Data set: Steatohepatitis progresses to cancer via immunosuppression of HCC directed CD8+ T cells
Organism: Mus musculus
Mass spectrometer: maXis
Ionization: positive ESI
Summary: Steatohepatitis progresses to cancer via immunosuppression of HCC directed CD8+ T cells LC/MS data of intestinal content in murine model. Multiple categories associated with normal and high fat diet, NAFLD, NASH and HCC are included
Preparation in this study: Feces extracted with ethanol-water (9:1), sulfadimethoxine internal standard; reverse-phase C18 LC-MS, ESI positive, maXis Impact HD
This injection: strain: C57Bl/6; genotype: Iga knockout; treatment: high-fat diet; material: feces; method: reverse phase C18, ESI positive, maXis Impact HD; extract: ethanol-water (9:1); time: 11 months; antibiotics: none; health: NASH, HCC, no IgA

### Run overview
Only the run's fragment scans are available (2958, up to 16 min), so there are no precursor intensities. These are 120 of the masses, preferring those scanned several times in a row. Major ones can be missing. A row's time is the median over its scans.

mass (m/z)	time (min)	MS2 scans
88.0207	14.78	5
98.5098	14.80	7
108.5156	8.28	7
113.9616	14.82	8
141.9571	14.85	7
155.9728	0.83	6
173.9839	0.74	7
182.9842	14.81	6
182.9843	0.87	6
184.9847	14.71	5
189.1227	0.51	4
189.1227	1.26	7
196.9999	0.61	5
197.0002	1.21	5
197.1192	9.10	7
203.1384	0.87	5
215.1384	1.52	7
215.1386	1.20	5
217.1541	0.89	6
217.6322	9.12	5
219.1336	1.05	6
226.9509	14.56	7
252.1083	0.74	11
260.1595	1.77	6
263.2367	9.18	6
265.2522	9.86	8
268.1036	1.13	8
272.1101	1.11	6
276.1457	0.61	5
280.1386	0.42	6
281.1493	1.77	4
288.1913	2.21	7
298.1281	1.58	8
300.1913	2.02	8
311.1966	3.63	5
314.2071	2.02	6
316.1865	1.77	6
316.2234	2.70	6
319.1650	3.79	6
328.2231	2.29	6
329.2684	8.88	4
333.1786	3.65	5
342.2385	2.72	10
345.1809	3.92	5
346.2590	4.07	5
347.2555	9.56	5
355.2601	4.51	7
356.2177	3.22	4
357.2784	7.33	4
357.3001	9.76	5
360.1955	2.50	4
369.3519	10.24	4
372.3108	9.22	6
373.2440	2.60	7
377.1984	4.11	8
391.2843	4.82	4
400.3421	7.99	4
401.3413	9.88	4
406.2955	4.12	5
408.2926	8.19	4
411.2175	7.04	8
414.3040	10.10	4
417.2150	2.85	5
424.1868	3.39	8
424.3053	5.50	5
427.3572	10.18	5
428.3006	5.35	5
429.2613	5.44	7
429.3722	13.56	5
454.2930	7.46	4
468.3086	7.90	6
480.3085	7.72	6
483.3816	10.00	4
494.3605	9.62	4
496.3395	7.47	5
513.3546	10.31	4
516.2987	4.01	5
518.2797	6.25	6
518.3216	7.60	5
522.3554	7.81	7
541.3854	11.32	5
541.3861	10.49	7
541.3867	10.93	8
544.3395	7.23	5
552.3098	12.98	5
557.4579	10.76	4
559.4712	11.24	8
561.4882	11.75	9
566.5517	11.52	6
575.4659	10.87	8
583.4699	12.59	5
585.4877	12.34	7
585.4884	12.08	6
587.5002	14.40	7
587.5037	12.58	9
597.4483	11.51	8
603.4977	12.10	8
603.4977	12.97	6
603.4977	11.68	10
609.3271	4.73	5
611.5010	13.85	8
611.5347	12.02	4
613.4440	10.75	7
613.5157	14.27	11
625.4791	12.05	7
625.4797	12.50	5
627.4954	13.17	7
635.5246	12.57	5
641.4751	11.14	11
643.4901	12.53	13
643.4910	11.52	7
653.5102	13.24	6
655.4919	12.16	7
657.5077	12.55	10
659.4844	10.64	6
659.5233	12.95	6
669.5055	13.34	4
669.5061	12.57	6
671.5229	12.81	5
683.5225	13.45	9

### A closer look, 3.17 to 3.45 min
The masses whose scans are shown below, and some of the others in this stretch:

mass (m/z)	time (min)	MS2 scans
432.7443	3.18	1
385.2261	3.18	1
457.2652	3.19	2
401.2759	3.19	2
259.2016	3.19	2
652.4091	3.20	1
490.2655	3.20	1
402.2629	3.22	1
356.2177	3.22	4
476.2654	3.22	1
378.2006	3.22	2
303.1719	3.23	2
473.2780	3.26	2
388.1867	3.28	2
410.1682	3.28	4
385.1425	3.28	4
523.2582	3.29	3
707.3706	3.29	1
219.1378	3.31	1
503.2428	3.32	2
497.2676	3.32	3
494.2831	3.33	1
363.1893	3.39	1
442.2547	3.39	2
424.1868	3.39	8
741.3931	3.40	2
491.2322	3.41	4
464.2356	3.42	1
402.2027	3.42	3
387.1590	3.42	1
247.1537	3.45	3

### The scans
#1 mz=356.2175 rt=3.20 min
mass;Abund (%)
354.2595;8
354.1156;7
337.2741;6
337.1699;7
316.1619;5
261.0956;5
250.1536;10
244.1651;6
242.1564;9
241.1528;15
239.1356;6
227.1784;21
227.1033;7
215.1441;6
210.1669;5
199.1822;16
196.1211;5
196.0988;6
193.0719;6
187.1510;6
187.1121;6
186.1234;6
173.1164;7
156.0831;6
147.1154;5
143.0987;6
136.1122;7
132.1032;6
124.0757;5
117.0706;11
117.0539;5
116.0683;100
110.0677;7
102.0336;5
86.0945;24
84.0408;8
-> Tentative composition C17H30N3O5+. A better scan would help confirm this.

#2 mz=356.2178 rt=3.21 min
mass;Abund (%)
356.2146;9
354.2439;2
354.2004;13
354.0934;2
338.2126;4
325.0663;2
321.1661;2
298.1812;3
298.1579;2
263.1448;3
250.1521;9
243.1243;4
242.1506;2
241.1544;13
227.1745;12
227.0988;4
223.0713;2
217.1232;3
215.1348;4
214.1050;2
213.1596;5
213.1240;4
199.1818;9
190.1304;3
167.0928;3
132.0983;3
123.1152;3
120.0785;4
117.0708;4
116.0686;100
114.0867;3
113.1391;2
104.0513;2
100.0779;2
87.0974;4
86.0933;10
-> Tentative composition C17H30N3O5+. A better scan would help confirm this.

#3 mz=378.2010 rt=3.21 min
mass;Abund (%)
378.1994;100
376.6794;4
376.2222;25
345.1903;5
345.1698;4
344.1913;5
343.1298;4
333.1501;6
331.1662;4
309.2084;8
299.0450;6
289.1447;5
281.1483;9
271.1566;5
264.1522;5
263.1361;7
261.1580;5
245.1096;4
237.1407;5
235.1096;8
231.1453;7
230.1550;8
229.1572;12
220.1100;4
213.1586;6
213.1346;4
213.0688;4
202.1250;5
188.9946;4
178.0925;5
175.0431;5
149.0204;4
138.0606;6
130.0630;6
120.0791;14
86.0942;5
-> Tentative composition C17H29N3NaO5+. Another ion of the same compound would help confirm this.

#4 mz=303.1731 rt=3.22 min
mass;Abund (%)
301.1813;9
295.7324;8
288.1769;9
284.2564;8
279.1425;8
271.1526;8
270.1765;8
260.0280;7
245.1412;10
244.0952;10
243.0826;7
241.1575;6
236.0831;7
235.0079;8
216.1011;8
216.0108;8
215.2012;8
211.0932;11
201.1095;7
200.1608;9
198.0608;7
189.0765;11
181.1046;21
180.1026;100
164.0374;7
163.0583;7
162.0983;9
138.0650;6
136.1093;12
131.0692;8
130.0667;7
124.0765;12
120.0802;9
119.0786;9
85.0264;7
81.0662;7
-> No formula scored well. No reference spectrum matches.

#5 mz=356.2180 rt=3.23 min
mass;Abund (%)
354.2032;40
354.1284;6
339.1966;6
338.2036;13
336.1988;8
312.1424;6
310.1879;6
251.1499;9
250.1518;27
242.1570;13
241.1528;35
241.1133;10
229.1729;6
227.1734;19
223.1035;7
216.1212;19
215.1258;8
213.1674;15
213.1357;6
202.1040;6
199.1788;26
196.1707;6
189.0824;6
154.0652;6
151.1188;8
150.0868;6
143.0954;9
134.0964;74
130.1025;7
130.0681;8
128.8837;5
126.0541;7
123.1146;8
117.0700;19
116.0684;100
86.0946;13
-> Tentative composition C17H30N3O5+. A better scan would help confirm this.

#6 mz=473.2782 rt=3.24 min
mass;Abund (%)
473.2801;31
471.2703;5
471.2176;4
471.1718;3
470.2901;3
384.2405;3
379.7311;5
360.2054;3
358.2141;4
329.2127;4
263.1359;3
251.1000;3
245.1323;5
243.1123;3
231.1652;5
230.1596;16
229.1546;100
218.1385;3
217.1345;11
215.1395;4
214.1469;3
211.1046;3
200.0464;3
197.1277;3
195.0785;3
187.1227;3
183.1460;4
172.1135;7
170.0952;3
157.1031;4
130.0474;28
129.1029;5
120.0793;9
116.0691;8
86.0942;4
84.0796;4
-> Tentative composition C22H41N4O5S+.
Assigned peaks:
473.2801 = C22H41N4O5S+ (precursor)
358.2141 = C17H32N3O3S+
229.1546 = C11H21N2O3+
215.1395 = C10H19N2O3+
84.0796 = C5H10N+

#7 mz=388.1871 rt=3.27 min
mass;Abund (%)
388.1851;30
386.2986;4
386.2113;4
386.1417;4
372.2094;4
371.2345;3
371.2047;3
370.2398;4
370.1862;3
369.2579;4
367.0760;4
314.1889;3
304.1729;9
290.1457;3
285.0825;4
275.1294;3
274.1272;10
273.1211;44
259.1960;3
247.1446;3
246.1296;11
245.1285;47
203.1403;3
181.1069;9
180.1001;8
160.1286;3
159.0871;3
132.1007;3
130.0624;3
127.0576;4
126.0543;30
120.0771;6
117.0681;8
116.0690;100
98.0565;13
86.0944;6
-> Composition C20H26N3O5+; not identified further. A better scan would help confirm this.

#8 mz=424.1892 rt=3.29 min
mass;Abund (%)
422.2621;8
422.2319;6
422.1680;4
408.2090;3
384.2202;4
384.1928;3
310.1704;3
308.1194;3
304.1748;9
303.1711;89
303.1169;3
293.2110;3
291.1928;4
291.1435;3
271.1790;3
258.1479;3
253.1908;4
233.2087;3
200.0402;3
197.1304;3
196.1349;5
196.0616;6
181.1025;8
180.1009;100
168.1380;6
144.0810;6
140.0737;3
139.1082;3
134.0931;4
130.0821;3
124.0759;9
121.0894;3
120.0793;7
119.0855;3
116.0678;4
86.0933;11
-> Fragments with one fitting formula: 168.1380 C10H18NO+, 144.0810 C10H10N+, 124.0759 C7H10NO+. No formula scored well. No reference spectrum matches.

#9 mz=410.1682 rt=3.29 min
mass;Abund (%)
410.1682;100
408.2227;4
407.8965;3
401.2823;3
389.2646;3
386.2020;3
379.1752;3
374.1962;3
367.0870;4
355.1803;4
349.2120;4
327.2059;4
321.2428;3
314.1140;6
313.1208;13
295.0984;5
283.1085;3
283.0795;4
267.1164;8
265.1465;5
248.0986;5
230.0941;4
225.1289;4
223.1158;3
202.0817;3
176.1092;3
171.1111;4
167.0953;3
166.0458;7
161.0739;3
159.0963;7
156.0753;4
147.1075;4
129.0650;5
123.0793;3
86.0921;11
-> Composition C20H25N3NaO5+; not identified further. Another ion of the same compound would help confirm this.

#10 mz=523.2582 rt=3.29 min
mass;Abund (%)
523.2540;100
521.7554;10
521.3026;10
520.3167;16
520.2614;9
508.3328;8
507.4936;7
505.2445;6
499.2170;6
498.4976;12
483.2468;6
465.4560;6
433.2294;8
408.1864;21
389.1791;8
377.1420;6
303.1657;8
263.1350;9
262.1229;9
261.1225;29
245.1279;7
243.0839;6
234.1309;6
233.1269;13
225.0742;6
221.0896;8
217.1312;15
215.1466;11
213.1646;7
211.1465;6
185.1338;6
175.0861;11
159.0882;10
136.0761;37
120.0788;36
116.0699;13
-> Precursor loses H2O to 505.2445. Fragments with one fitting formula: 136.0761 C8H10NO+, 116.0699 C5H10NO2+. No formula scored well. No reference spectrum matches.

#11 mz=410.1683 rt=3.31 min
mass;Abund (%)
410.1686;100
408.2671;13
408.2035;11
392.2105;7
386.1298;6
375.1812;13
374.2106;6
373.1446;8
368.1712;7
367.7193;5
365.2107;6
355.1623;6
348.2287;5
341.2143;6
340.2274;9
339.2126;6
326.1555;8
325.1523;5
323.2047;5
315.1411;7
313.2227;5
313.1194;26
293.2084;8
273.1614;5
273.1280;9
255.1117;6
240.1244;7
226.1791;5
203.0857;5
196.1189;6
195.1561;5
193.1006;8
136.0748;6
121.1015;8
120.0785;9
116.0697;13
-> Tentative composition C20H25N3NaO5+. Another ion of the same compound would help confirm this.

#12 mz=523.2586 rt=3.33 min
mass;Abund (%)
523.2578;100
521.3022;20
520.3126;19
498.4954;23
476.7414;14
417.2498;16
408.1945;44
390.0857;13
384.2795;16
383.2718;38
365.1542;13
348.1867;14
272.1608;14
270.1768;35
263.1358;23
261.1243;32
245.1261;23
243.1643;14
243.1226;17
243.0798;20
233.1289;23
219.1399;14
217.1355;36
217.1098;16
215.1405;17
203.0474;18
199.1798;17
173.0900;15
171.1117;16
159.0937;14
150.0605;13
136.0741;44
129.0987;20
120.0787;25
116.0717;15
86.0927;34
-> Tentative composition C25H39N4O6S+.
Assigned peaks:
523.2578 = C25H39N4O6S+ (precursor)
408.1945 = C20H30N3O4S+
365.1542 = C23H25O2S+
348.1867 = C19H28N2O2S+•
261.1243 = C11H21N2O3S+
245.1261 = C14H17N2O2+
233.1289 = C13H17N2O2+
219.1399 = C11H23O2S+
217.1355 = C10H21N2OS+
217.1098 = C8H17N4OS+
215.1405 = C13H17N3+•
199.1798 = C11H23N2O+
171.1117 = C8H15N2O2+
159.0937 = C7H15N2S+
136.0741 = C6H8N4+•

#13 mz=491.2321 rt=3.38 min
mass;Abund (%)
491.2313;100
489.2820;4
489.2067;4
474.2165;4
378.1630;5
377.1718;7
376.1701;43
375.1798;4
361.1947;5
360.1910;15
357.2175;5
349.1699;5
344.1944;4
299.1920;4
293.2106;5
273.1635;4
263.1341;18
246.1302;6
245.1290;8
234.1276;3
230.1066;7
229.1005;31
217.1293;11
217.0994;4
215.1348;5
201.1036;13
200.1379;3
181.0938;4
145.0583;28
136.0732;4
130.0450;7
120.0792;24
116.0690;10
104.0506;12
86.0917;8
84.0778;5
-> Likely formula C24H34N4O5S ([M+H]+, ion C24H35N4O5S+). Class: Polypeptides.
Structure candidates for C24H34N4O5S [M+H]+, most likely first:
CSCCC(N)C(=O)N1CCCC1C(=O)NC(Cc1ccccc1)C(=O)N1CCCC1C(=O)O (in silico), p=0.22
not listed, p=0.78
Assigned peaks:
491.2313 = C24H35N4O5S+ (precursor)
378.1630 = C22H24N3OS+
375.1798 = C22H23N4O2+
360.1910 = C19H26N3O4+
344.1944 = C19H26N3O3+
293.2106 = C18H29O3+
263.1341 = C9H19N4O5+
246.1302 = C15H20NS+
217.1293 = C8H17N4O3+
200.1379 = C9H18N3O2+

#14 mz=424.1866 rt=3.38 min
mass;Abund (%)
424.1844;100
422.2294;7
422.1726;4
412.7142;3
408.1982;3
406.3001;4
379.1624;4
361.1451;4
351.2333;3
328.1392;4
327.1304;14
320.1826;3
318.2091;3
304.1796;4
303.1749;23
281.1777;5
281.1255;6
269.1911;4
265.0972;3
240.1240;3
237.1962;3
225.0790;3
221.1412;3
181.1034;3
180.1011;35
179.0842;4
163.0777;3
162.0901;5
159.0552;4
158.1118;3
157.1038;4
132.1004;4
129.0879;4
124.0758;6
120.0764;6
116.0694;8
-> Fragments with one fitting formula: 124.0758 C7H10NO+, 116.0694 C5H10NO2+. No formula scored well. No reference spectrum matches.

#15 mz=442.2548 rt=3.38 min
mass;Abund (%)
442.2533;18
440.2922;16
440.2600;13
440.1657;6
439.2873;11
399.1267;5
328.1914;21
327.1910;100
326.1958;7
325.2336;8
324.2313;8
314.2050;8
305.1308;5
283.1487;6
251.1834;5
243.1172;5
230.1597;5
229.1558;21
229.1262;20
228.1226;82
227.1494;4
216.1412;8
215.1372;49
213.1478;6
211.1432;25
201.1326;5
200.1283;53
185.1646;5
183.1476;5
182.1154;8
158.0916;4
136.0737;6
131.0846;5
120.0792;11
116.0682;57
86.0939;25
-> Tentatively COC(=O)CCC(=O)NC(CC(C)C)C(=O)NC(C(=O)N1CCCC1C(=O)O)C(C)C or a related isomer (C21H35N3O7, [M+H]+). Class: Carboxylic acids and derivatives.
Structure candidates for C21H35N3O7 [M+H]+, most likely first:
COC(=O)CCC(=O)NC(CC(C)C)C(=O)NC(C(=O)N1CCCC1C(=O)O)C(C)C, p=0.11
CC(C)CC(NC(=O)CCCC(=O)O)C(=O)NC(C(=O)N1CCCC1C(=O)O)C(C)C (in silico), p=0.03
not listed, p=0.86
Assigned peaks:
442.2533 = C21H36N3O7+ (precursor)
327.1910 = C16H27N2O5+
326.1958 = C17H28NO5+
314.2050 = C15H28N3O4+
283.1487 = C10H23N2O7+
251.1834 = C12H27O5+
229.1558 = C14H19N3+•
228.1226 = C11H18NO4+
215.1372 = C10H19N2O3+
211.1432 = C11H19N2O2+
200.1283 = C10H18NO3+
185.1646 = C10H21N2O+
183.1476 = C10H19N2O+
158.0916 = C6H12N3O2+
131.0846 = C10H11+

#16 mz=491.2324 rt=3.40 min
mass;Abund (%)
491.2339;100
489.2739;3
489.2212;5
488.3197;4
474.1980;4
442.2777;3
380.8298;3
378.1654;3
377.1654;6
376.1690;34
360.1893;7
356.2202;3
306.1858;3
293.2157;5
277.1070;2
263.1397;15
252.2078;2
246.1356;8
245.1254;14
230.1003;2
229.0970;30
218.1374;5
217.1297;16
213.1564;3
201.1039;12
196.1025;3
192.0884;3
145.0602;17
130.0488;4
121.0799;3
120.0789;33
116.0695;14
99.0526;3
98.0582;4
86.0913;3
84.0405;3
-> Fragments with one fitting formula: 145.0602 C5H9N2O3+, 130.0488 C5H8NO3+, 116.0695 C5H10NO2+. No formula scored well. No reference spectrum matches.

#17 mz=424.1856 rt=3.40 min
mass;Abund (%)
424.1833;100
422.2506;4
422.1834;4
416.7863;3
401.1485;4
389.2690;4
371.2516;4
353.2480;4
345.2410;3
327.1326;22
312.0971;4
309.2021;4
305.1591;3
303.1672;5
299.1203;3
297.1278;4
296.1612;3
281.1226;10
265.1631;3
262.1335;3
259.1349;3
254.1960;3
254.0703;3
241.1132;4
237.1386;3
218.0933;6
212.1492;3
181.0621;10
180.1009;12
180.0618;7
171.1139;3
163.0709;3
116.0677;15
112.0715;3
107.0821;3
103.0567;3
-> Tentative composition C21H27N3NaO5+. Another ion of the same compound would help confirm this.
Assigned peaks:
424.1833 = C21H27N3NaO5+ (precursor)
327.1326 = C18H19N2O4+
305.1591 = C15H24NNaO4+•
303.1672 = C15H24N2NaO3+
296.1612 = C17H23NNaO2+
262.1335 = C17H16N3+
259.1349 = C19H17N+•
254.0703 = C19H10O+•
237.1386 = C16H17N2+
218.0933 = C14H13NNa+
181.0621 = C11H10NaO+
180.1009 = C10H14NO2+
163.0709 = C5H11N2O4+

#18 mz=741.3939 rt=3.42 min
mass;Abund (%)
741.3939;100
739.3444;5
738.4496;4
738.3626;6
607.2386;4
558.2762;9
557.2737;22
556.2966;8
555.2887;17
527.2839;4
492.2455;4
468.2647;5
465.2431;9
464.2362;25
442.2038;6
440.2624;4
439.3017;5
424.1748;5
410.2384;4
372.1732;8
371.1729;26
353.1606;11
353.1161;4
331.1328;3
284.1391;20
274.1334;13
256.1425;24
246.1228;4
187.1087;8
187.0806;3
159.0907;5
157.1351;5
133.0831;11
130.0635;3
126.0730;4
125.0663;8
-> Likely formula C36H52N8O9 ([M+H]+, ion C36H53N8O9+). Class: Polypeptides. A better scan would help confirm this.
Assigned peaks:
741.3939 = C36H53N8O9+ (precursor)
527.2839 = C28H39N4O6+
465.2431 = C21H33N6O6+
353.1606 = C19H21N4O3+
331.1328 = C22H19O3+
284.1391 = C16H18N3O2+
256.1425 = C15H18N3O+
246.1228 = C13H16N3O2+
187.1087 = C11H13N3+•
159.0907 = C10H11N2+

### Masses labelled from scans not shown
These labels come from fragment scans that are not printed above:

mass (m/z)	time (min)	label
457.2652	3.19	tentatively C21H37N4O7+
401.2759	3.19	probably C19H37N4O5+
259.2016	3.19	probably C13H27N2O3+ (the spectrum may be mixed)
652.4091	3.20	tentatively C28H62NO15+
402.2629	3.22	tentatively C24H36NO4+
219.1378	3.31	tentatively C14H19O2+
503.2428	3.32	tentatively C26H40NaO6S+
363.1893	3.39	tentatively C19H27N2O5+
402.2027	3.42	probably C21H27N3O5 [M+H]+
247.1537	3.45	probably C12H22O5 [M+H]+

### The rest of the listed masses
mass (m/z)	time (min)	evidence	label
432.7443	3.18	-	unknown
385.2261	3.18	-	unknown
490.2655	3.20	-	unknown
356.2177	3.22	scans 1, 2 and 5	tentatively C17H30N3O5+
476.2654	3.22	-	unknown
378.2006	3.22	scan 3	tentatively C17H29N3NaO5+
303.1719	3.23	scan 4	unknown
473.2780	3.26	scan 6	tentatively C22H41N4O5S+
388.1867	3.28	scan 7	probably C20H26N3O5+
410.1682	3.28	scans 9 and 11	probably C20H25N3NaO5+
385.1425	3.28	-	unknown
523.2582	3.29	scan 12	tentatively C25H39N4O6S+
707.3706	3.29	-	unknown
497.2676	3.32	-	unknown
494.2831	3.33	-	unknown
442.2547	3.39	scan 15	tentatively COC(=O)CCC(=O)NC(CC(C)C)C(=O)NC(C(=O)N1CCCC1C(=O)O)C(C)C or an isomer, C21H35N3O7 [M+H]+
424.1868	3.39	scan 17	tentatively C21H27N3NaO5+
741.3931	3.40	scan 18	probably C36H52N8O9 [M+H]+
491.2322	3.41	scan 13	probably C24H34N4O5S [M+H]+
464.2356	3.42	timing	probably [M+Na]+ of the molecule that gives 442.2547 (C21H35N3O7)
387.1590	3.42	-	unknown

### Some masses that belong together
- At 3.39 min, 2 masses probably come from one molecule, tentatively COC(=O)CCC(=O)NC(CC(C)C)C(=O)NC(C(=O)N1CCCC1C(=O)O)C(C)C or an isomer (C21H35N3O7): 442.2547 [M+H]+ and 464.2356 [M+Na]+.